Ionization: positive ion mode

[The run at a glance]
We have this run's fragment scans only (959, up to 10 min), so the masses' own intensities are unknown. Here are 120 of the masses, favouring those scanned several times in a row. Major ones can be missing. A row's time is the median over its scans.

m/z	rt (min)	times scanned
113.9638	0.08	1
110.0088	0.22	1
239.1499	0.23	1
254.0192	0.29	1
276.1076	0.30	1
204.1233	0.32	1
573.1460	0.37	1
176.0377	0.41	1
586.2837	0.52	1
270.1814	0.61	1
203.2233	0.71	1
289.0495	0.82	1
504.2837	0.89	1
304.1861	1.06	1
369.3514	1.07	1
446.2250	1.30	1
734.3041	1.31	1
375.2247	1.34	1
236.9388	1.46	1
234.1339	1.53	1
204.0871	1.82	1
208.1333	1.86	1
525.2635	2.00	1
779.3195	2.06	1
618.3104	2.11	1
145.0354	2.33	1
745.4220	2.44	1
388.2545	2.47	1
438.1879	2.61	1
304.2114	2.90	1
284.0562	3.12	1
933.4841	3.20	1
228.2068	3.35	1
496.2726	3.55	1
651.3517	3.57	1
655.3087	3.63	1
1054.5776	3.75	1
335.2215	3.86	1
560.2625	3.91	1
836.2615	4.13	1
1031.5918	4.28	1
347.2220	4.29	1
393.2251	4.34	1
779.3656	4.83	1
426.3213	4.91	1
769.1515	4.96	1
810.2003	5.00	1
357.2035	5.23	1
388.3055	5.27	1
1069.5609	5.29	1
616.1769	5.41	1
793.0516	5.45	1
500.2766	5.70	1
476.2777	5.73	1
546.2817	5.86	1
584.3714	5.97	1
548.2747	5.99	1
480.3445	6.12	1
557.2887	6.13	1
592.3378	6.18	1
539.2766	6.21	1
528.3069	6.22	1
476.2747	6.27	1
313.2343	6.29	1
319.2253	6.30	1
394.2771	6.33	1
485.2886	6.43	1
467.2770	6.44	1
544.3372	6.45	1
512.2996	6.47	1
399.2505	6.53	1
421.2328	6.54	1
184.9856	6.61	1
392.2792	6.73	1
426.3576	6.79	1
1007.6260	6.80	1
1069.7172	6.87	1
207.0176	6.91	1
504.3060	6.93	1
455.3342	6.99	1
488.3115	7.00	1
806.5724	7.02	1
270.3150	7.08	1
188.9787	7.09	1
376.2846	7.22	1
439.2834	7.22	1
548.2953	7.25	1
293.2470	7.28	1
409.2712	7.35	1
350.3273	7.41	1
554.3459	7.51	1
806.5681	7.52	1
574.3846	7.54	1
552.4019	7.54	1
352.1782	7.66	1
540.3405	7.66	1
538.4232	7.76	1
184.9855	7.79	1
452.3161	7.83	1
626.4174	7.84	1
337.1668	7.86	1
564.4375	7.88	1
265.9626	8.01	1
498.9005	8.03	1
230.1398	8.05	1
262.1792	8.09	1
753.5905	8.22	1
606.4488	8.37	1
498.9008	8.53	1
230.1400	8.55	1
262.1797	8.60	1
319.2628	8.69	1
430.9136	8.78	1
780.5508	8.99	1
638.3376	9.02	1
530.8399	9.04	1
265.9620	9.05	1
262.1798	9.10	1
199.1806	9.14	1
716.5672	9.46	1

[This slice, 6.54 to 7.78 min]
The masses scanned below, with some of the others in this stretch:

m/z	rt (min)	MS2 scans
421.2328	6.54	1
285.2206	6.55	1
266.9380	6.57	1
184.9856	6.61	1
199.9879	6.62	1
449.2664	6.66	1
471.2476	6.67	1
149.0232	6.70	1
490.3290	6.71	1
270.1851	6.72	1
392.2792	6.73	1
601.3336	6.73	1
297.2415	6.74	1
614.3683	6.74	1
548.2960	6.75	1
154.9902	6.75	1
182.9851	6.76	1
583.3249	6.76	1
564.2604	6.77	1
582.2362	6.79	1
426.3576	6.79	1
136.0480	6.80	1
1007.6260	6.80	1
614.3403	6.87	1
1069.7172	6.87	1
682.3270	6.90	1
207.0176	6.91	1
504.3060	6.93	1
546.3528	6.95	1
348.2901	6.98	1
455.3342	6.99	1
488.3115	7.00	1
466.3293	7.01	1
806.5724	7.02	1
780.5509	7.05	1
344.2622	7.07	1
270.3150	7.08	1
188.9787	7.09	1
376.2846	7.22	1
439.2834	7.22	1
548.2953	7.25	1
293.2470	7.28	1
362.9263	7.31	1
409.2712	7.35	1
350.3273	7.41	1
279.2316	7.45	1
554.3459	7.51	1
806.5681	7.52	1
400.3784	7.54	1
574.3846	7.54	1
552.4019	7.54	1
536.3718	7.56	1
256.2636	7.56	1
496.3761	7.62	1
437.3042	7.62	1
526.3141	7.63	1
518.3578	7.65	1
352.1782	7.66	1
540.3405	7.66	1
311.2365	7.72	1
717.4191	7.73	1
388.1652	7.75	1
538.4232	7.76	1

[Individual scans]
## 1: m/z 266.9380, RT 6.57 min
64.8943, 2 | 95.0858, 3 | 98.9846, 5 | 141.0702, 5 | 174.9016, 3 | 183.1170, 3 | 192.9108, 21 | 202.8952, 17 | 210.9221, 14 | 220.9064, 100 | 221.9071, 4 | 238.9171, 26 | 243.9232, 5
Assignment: Likely inorganic or metal-containing ion.

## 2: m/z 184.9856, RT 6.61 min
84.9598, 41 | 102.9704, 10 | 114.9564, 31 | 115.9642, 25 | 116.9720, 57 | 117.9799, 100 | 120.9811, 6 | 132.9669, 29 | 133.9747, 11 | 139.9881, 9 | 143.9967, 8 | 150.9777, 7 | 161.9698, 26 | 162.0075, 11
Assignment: Likely inorganic or metal-containing ion.

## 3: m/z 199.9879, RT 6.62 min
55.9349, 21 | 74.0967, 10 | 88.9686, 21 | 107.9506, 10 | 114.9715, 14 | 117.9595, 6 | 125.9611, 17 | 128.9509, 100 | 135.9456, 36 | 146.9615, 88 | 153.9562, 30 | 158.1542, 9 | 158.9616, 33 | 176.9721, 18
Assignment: Likely inorganic or metal-containing ion.

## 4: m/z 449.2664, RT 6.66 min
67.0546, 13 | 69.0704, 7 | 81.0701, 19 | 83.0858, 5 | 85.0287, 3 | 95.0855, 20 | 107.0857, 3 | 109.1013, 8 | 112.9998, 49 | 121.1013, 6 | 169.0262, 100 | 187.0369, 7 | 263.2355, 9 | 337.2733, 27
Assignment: [M+H]+ of C22H41O7P; a weak lead is CCCCCC=CCC=CCCCCCCCC(=O)OCC(O)COP(=O)(O)OC or something close to it.
Annotated peaks:
  337.2733 C21H37O3+
  187.0369 C4H12O6P+
  169.0262 C4H10O5P+
  121.1013 C9H13+
  112.9998 CH6O4P+
  109.1013 C8H13+
  95.0855 C7H11+
  83.0858 C6H11+
  81.0701 C6H9+
  69.0704 C5H9+
  67.0546 C5H7+

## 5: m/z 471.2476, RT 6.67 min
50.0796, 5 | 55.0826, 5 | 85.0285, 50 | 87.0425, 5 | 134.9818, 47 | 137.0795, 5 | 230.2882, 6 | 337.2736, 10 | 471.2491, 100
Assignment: Appears at about the same time as scan 4, and the two masses fit one molecule, C22H41O7P, as [M+H]+ there and [M+Na]+ here. [M+Na]+ of C22H41O7P; a weak lead is CCCCCC=CCC=CCCCCCCCC(=O)OCC(O)COP(=O)(O)OC or something close to it. This scan alone may not settle the call.
Annotated peaks:
  471.2491 precursor
  337.2736 C21H37O3+
  134.9818 CH5NaO4P+
  85.0285 C4H5O2+

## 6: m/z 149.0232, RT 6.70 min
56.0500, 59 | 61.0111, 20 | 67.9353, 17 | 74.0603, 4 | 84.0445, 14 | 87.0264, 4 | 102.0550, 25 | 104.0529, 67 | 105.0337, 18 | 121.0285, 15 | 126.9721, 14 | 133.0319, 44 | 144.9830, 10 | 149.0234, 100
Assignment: Tentative composition C8H5O3+. Possibly formed in the source. Some main peaks are unassigned, so the spectrum may be mixed.

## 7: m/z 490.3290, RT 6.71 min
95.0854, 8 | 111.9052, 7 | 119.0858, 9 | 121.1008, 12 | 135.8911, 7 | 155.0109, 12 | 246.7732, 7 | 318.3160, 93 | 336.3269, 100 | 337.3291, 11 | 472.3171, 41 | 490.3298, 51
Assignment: A weak lead: LPE O-20:3, C25H48NO6P, [M+H]+. This scan alone may not settle the call.
Annotated peaks:
  490.3298 precursor
  472.3171 C25H47NO5P+ (H2O lost)
  336.3269 C22H42NO+
  318.3160 C22H40N+
  155.0109 C3H8O5P+
  121.1008 C9H13+
  119.0858 C9H11+
  95.0854 C7H11+

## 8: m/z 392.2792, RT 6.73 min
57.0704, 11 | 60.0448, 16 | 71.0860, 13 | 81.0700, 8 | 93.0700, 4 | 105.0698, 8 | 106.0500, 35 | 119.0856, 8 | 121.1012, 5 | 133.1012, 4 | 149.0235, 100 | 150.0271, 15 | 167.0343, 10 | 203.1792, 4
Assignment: Tentative composition C23H38NO4+.
Annotated peaks:
  203.1792 C15H23+
  167.0343 C8H7O4+
  149.0235 C8H5O3+
  133.1012 C10H13+
  121.1012 C9H13+
  119.0856 C9H11+
  106.0500 C3H8NO3+
  105.0698 C8H9+
  93.0700 C7H9+
  81.0700 C6H9+
  71.0860 C5H11+
  60.0448 C2H6NO+
  57.0704 C4H9+

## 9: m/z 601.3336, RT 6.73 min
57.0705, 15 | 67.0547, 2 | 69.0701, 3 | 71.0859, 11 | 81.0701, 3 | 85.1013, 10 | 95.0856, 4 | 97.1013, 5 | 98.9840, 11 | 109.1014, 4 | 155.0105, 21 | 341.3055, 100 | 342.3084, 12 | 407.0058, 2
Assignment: Likely the lipid LPI 18:0 (C27H53O12P, [M+H]+).
Annotated peaks:
  341.3055 C21H41O3+
  155.0105 C3H8O5P+
  109.1014 C8H13+
  98.9840 H4O4P+
  97.1013 C7H13+
  95.0856 C7H11+
  85.1013 C6H13+
  71.0859 C5H11+
  57.0705 C4H9+

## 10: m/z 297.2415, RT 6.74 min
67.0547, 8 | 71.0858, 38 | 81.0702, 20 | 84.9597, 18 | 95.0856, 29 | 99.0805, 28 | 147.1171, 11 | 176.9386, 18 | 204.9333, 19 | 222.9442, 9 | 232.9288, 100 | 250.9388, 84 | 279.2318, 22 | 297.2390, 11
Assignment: The ion is C18H33O3+. Some main peaks are unassigned, so the spectrum may be mixed.

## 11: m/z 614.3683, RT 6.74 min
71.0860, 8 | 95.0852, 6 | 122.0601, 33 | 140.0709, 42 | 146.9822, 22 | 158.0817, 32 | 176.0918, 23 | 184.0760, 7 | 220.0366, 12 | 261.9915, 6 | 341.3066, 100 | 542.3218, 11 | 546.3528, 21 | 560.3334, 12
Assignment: By mass alone: 158.0817 C7H12NO3+, 140.0709 C7H10NO2+, 122.0601 C7H8NO+, 95.0852 C7H11+, 71.0860 C5H11+.

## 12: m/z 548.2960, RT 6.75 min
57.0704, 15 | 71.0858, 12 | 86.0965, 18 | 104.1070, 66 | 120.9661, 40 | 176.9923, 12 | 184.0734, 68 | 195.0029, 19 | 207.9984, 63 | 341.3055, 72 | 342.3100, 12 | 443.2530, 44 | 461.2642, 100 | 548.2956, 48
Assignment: A weak lead: LPS 18:0, C24H48NO9P, [M+Na]+.
Annotated peaks:
  548.2956 precursor
  461.2642 C21H43NaO7P+ (C3H5NO2 lost)
  443.2530 C21H41NaO6P+
  341.3055 C21H41O3+
  207.9984 C3H8NNaO6P+
  195.0029 C3H9NaO6P+
  176.9923 C3H7NaO5P+
  104.1070 C5H14NO+
  86.0965 C5H12N+
  71.0858 C5H11+
  57.0704 C4H9+

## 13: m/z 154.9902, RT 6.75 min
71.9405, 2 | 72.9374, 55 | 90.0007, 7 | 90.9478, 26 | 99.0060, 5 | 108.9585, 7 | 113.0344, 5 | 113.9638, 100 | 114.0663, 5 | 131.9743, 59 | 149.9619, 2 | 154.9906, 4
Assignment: Likely inorganic or metal-containing ion.

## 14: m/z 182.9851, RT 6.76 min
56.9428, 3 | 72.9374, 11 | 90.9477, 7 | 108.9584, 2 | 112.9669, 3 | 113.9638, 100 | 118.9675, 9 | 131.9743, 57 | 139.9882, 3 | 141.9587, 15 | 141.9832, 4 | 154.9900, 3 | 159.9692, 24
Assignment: Likely inorganic or metal-containing ion.

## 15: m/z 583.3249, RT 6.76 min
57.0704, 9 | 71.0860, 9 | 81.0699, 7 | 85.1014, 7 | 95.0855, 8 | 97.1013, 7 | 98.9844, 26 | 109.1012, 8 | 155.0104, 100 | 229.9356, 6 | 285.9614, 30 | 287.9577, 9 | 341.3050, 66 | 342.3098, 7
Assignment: Likely the lipid LPI 18:0 (C27H53O12P, [M+H-H2O]+).
Annotated peaks:
  341.3050 C21H41O3+
  155.0104 C3H8O5P+
  109.1012 C8H13+
  98.9844 H4O4P+
  97.1013 C7H13+
  95.0855 C7H11+
  85.1014 C6H13+
  81.0699 C6H9+
  71.0860 C5H11+
  57.0704 C4H9+

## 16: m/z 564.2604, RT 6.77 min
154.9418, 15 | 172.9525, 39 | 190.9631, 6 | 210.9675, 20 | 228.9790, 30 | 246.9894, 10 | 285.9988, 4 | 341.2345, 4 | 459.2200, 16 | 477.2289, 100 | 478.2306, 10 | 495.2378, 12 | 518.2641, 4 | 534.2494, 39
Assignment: Neutral losses: CH2O to 534.2494. Ranked ion formulas (unconfirmed): C27H43NNaO8S+, score 0.12.

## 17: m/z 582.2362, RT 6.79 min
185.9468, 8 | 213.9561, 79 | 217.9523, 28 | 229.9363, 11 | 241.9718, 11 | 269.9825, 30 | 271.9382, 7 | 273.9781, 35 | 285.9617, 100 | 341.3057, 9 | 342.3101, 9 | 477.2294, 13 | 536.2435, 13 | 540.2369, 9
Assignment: No annotation.

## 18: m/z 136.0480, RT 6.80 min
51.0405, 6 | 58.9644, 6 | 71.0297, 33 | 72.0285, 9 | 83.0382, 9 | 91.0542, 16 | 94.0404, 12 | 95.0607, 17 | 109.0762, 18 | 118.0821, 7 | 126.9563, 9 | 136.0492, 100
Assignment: No confident match or formula.

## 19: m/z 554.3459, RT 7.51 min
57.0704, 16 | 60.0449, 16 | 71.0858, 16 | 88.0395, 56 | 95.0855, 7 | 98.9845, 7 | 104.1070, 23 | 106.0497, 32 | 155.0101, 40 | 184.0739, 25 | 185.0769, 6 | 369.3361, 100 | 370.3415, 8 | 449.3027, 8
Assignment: [M+H]+ of LPS 20:0, C26H52NO9P.
Annotated peaks:
  449.3027 C23H46O6P+
  369.3361 C23H45O3+
  184.0739 C5H15NO4P+
  155.0101 C3H8O5P+
  106.0497 C3H8NO3+
  104.1070 C5H14NO+
  98.9845 H4O4P+
  95.0855 C7H11+
  88.0395 C3H6NO2+
  71.0858 C5H11+
  60.0449 C2H6NO+
  57.0704 C4H9+

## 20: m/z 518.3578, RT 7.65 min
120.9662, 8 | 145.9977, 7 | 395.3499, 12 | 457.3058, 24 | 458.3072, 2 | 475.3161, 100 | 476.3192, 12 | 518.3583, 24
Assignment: Likely the lipid LPE O-20:0 (C25H54NO6P, [M+Na]+).
Annotated peaks:
  518.3583 precursor
  475.3161 C23H49NaO6P+ (C2H5N lost)
  457.3058 C23H47NaO5P+ (C2H7NO lost)
  395.3499 C23H48NaO3+
  145.9977 C2H6NNaO3P+

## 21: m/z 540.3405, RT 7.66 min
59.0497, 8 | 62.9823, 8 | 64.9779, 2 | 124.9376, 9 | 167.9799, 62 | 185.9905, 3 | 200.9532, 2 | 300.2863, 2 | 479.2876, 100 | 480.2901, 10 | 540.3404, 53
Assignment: Elutes with scan 20, and the two masses fit one molecule, C25H54NO6P, as [M+Na]+ there and [M+2Na-H]+ here. Going by this scan only: By mass alone: 59.0497 C3H7O+. Ranked ion formulas (unconfirmed): C29H47N3NaO5+, score 0.09.

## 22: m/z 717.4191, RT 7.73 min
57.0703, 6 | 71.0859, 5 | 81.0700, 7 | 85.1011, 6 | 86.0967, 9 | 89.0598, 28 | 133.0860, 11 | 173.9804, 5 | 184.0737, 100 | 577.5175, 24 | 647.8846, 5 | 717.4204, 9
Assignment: By mass alone: 133.0860 C6H13O3+, 89.0598 C4H9O2+, 86.0967 C5H12N+, 85.1011 C6H13+, 81.0700 C6H9+, 71.0859 C5H11+, 57.0703 C4H9+. Possible markers: 89.0598 (polyethylene glycol unit).

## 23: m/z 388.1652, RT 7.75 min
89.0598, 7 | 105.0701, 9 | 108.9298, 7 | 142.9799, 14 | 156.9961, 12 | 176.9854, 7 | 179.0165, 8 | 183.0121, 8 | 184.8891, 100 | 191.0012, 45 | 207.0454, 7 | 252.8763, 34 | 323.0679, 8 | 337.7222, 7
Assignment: By mass alone: 105.0701 C8H9+, 89.0598 C4H9O2+.

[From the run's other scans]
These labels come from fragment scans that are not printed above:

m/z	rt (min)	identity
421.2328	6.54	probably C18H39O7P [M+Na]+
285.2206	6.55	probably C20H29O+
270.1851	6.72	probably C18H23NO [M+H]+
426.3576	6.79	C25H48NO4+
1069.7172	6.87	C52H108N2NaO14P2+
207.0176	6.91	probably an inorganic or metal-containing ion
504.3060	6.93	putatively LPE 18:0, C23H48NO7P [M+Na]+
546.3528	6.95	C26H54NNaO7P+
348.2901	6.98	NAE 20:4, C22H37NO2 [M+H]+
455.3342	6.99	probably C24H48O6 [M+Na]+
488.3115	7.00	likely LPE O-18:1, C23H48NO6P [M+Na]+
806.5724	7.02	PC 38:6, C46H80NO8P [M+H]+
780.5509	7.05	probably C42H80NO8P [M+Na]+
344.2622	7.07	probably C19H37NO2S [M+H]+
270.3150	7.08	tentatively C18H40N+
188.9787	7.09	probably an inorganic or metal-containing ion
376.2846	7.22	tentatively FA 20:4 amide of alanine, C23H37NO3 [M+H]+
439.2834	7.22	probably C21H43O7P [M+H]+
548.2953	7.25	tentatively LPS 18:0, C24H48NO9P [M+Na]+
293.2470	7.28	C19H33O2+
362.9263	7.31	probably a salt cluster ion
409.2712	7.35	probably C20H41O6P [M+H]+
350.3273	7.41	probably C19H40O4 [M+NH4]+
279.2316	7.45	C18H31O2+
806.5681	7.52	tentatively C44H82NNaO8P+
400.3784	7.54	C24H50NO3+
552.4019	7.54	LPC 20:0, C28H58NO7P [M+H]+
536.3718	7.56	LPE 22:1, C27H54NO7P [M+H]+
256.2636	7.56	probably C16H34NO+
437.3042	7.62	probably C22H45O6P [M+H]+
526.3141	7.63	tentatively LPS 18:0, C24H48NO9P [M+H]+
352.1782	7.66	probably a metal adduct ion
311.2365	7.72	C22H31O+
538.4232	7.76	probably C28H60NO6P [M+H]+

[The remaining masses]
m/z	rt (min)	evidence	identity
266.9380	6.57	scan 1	probably an inorganic or metal-containing ion
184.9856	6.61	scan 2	probably an inorganic or metal-containing ion
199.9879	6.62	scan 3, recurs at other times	probably an inorganic or metal-containing ion (perhaps background, or a peak's tail)
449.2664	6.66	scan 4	tentatively CCCCCC=CCC=CCCCCCCCC(=O)OCC(O)COP(=O)(O)OC or an isomer, C22H41O7P [M+H]+
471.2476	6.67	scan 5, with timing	probably [M+Na]+ of the molecule that gives 449.2664 (tentatively CCCCCC=CCC=CCCCCCCCC(=O)OCC(O)COP(=O)(O)OC or an isomer)
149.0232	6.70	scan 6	tentatively C8H5O3+ (the spectrum may be mixed)
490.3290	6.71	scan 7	tentatively LPE O-20:3, C25H48NO6P [M+H]+
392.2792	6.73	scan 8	tentatively C23H38NO4+
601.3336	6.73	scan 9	likely LPI 18:0, C27H53O12P [M+H]+
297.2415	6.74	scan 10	probably C18H33O3+ (the spectrum may be mixed)
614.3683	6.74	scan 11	no label
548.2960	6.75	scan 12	tentatively LPS 18:0, C24H48NO9P [M+Na]+
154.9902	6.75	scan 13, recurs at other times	probably an inorganic or metal-containing ion (perhaps background, or a peak's tail)
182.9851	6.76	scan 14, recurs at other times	probably an inorganic or metal-containing ion (perhaps background, or a peak's tail)
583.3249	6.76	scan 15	likely LPI 18:0, C27H53O12P [M+H-H2O]+
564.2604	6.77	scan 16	no label
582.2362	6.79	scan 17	no label
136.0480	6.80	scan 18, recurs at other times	no label (perhaps background, or a peak's tail)
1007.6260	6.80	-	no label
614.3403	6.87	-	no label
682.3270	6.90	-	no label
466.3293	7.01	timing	probably [M+H]+ of the molecule that gives 488.3115 (likely LPE O-18:1)
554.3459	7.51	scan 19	LPS 20:0, C26H52NO9P [M+H]+
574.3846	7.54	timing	probably [M+Na]+ of the molecule that gives 552.4019 (LPC 20:0)
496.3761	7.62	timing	probably [M+H]+ of the molecule that gives 518.3578 (likely LPE O-20:0)
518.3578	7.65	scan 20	likely LPE O-20:0, C25H54NO6P [M+Na]+
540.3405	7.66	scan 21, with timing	probably [M+2Na-H]+ of the molecule that gives 518.3578 (likely LPE O-20:0)
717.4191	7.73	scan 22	no label
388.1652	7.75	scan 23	no label

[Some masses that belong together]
- At 6.66 min, 2 masses probably come from one molecule, tentatively CCCCCC=CCC=CCCCCCCCC(=O)OCC(O)COP(=O)(O)OC or an isomer (C22H41O7P): 449.2664 [M+H]+ and 471.2476 [M+Na]+.
- At 7.00 min, 2 masses probably come from one molecule, likely LPE O-18:1 (C23H48NO6P): 488.3115 [M+Na]+ and 466.3293 [M+H]+.
- At 7.54 min, 2 masses probably come from one molecule, LPC 20:0 (C28H58NO7P): 552.4019 [M+H]+ and 574.3846 [M+Na]+.
- At 7.65 min, 3 masses probably come from one molecule, likely LPE O-20:0 (C25H54NO6P): 518.3578 [M+Na]+, 496.3761 [M+H]+ and 540.3405 [M+2Na-H]+.